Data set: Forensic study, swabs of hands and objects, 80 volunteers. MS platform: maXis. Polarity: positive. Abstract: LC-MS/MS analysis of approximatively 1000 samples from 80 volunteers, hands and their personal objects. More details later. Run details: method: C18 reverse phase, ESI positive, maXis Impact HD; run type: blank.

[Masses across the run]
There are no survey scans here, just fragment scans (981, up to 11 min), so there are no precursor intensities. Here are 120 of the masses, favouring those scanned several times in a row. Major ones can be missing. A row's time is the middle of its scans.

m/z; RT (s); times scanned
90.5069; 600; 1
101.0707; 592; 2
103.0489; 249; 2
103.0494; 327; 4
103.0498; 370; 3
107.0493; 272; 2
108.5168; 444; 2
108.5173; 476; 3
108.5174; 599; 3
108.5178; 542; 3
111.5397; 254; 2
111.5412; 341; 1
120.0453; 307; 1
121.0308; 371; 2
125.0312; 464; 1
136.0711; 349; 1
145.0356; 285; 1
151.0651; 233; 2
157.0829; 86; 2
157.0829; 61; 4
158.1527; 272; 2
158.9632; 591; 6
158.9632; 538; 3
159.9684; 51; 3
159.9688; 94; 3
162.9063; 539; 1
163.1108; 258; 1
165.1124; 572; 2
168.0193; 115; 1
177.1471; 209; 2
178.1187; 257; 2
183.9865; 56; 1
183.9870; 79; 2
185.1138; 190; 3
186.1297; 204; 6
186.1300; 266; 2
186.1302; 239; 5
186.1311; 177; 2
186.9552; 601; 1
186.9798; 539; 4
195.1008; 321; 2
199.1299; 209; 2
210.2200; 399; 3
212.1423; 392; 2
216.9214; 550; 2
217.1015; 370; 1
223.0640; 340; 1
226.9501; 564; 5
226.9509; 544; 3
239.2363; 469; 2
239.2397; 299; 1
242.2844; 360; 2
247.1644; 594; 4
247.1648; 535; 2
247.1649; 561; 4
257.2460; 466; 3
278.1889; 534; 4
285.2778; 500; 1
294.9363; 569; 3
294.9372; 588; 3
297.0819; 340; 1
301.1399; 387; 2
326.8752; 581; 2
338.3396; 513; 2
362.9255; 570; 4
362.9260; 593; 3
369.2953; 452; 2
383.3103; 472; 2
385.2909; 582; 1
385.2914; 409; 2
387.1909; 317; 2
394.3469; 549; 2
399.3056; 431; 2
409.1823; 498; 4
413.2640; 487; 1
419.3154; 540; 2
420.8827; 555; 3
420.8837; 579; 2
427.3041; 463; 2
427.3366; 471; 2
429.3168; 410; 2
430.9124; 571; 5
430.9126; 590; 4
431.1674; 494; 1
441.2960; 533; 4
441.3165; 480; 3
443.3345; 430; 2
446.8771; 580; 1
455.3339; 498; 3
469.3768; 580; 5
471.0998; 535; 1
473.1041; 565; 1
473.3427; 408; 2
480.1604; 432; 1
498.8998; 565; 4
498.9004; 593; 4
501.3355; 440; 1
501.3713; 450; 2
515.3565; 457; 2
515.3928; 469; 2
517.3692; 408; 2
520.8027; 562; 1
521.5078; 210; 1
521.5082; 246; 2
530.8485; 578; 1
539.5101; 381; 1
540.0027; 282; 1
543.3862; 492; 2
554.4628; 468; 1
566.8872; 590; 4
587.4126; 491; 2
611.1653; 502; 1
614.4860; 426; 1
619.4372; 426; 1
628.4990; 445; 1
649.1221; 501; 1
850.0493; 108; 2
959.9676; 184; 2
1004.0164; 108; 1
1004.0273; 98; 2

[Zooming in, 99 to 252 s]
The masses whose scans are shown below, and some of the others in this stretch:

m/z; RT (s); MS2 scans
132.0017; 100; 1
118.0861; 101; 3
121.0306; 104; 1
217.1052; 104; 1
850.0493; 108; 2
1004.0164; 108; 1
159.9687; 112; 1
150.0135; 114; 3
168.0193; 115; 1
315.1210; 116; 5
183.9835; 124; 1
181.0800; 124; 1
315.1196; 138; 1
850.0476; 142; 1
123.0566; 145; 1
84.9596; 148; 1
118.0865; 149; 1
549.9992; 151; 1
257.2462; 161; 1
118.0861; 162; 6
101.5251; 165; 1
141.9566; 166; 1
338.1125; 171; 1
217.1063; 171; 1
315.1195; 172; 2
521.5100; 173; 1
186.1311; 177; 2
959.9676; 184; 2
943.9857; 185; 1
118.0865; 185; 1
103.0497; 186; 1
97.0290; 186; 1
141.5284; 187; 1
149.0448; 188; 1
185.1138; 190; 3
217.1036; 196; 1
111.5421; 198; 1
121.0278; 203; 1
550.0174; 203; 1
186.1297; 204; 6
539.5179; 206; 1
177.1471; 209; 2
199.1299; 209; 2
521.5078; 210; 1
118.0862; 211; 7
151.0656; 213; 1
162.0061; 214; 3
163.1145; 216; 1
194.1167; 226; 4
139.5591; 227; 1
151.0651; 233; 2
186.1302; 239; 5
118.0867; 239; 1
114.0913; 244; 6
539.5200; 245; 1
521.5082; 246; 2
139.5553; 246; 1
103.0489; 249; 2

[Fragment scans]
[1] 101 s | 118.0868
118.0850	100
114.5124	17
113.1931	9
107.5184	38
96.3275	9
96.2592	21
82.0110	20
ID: Ion formula probably C5H12NO2+. This scan alone may not settle the call.

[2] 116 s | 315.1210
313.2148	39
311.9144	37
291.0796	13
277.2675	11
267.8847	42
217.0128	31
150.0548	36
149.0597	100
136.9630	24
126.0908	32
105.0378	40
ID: Likely Diethylene glycol dibenzoate, O=C(OCCOCCOC(=O)c1ccccc1)c1ccccc1 (C18H18O5, [M+H]+). Some main peaks are unassigned, so the spectrum may be mixed.

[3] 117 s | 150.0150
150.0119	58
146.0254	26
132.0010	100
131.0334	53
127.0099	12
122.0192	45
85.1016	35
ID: Neutral losses: CO to 122.0192. Formula: undetermined. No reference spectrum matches.

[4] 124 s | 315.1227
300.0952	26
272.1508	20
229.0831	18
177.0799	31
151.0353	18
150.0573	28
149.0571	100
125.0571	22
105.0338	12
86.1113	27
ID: Ion formula probably C18H19O5+. This scan alone may not settle the call. Some main peaks are unassigned, so the spectrum may be mixed.

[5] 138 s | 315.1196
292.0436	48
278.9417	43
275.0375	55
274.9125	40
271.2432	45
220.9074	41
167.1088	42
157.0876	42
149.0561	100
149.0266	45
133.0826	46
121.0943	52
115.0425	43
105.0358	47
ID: Ion formula probably C18H19O5+. This scan alone may not settle the call. Some main peaks are unassigned, so the spectrum may be mixed.

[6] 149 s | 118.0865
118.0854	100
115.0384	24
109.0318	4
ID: Ion formula probably C5H12NO2+. This scan alone may not settle the call.

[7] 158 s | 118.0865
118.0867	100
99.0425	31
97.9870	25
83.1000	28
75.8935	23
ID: Ion formula probably C5H12NO2+. This scan alone may not settle the call.

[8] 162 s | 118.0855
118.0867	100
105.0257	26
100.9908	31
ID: Ion formula probably C5H12NO2+. This scan alone may not settle the call.

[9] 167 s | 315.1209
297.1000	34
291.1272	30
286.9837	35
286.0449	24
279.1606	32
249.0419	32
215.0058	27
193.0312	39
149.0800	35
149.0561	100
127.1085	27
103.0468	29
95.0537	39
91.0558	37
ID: Ion formula probably C18H19O5+. This scan alone may not settle the call. Some main peaks are unassigned, so the spectrum may be mixed.

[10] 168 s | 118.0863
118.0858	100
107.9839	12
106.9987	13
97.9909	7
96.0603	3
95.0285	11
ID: Ion formula probably C5H12NO2+. This scan alone may not settle the call.

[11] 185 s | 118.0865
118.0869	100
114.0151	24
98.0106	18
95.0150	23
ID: Ion formula probably C5H12NO2+. This scan alone may not settle the call.

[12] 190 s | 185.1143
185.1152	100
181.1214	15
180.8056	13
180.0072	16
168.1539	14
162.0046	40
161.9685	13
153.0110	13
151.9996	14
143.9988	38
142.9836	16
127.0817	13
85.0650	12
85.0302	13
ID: Formula: undetermined. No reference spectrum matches.

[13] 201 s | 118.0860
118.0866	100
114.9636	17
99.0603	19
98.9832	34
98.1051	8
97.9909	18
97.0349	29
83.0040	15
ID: Ion formula probably C5H12NO2+. Some main peaks are unassigned, so the spectrum may be mixed.

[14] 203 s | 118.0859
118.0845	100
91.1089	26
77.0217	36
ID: Ion formula probably C5H12NO2+. This scan alone may not settle the call.

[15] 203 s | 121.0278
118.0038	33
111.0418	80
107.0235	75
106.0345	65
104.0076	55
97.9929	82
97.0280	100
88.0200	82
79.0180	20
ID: Neutral losses: C2H2O to 79.0180. Formula: undetermined. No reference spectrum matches.

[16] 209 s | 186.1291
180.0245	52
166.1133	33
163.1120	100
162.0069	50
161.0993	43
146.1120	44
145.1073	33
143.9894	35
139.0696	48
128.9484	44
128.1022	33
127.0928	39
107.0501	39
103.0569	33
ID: Formula: undetermined. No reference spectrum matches.

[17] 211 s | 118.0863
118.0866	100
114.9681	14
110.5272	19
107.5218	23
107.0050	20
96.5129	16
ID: Ion formula probably C5H12NO2+. This scan alone may not settle the call.

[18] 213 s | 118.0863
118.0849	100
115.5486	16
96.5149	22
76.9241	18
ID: Ion formula probably C5H12NO2+. This scan alone may not settle the call.

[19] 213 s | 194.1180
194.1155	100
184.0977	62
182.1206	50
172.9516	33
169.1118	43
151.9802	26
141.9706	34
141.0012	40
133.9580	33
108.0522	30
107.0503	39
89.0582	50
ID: Ion formula probably C11H16NO2+. This scan alone may not settle the call. Some main peaks are unassigned, so the spectrum may be mixed.

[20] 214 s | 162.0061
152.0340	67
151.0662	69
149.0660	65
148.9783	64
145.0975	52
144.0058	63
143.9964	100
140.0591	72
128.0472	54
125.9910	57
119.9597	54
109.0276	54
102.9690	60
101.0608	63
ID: Ion formula probably C4H5ClN3O2+. Some main peaks are unassigned, so the spectrum may be mixed.

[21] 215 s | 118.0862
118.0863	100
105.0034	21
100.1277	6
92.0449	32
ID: Ion formula probably C5H12NO2+.

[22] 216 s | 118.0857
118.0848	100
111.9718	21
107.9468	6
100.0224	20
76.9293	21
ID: Ion formula probably C5H12NO2+.

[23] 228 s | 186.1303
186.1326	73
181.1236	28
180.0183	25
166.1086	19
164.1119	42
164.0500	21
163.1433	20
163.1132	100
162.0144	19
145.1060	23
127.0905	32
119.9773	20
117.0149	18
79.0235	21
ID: Formula: undetermined. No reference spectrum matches.

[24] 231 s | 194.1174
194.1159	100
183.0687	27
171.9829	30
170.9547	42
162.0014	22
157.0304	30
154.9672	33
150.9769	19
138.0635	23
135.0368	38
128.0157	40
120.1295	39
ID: Ion formula probably C11H16NO2+. Some main peaks are unassigned, so the spectrum may be mixed.

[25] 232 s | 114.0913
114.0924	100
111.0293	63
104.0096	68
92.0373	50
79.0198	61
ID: Ion formula probably C6H12NO+. Some main peaks are unassigned, so the spectrum may be mixed.

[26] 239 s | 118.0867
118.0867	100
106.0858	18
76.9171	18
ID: Ion formula probably C5H12NO2+. This scan alone may not settle the call. (p = 0.73)

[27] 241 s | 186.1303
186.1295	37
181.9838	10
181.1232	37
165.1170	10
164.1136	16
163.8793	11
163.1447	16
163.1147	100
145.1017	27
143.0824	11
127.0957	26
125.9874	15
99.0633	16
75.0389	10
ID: Formula: undetermined. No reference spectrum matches.

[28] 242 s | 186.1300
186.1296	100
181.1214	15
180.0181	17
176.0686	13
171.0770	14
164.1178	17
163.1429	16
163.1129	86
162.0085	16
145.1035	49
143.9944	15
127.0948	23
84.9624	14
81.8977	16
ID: Formula: undetermined. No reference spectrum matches.

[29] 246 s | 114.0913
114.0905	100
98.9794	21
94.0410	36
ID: Ion formula probably C6H12NO+. This scan alone may not settle the call.

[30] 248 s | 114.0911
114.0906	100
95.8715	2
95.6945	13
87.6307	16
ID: Ion formula C6H12NO+; adduct and structure open. This scan alone may not settle the call.

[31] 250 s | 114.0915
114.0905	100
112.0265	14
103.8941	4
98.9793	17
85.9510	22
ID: Ion formula C6H12NO+; adduct and structure open. This scan alone may not settle the call.

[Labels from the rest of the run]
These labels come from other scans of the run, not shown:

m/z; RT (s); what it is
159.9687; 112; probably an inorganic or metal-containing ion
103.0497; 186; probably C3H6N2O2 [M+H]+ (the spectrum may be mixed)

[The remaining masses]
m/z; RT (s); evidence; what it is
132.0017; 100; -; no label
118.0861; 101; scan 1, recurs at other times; tentatively C5H12NO2+ (perhaps background, or a peak's tail)
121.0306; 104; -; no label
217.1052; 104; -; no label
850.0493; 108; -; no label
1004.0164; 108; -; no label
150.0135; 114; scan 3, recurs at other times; no label (perhaps background, or a peak's tail)
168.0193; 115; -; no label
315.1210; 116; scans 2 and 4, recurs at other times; likely Diethylene glycol dibenzoate, C18H18O5 [M+H]+ (the spectrum may be mixed), usually a lab contaminant (perhaps background, or a peak's tail)
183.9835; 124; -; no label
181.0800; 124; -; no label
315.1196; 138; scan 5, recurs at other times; tentatively C18H19O5+ (the spectrum may be mixed) (perhaps background, or a peak's tail)
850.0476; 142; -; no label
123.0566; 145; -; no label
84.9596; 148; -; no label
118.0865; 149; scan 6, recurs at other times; tentatively C5H12NO2+ (perhaps background, or a peak's tail)
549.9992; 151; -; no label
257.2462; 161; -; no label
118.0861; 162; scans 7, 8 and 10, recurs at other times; tentatively C5H12NO2+ (perhaps background, or a peak's tail)
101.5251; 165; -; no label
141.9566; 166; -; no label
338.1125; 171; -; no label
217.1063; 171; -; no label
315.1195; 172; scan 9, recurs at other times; tentatively C18H19O5+ (the spectrum may be mixed) (perhaps background, or a peak's tail)
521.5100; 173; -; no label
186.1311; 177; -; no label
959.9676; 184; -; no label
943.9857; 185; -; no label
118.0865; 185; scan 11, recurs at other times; tentatively C5H12NO2+ (perhaps background, or a peak's tail)
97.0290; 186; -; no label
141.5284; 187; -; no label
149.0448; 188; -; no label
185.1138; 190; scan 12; no label
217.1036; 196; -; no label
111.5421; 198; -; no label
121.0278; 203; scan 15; no label
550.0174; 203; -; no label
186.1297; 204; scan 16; no label
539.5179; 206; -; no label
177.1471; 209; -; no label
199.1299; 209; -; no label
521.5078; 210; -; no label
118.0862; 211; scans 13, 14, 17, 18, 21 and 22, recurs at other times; tentatively C5H12NO2+ (the spectrum may be mixed) (perhaps background, or a peak's tail)
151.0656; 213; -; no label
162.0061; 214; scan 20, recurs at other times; tentatively C4H5ClN3O2+ (the spectrum may be mixed) (perhaps background, or a peak's tail)
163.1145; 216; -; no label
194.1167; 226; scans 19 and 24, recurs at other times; tentatively C11H16NO2+ (the spectrum may be mixed) (perhaps background, or a peak's tail)
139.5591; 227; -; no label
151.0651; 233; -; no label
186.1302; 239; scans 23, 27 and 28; no label
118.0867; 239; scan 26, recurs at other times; tentatively C5H12NO2+ (perhaps background, or a peak's tail)
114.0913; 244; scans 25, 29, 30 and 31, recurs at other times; tentatively C6H12NO+ (the spectrum may be mixed) (perhaps background, or a peak's tail)
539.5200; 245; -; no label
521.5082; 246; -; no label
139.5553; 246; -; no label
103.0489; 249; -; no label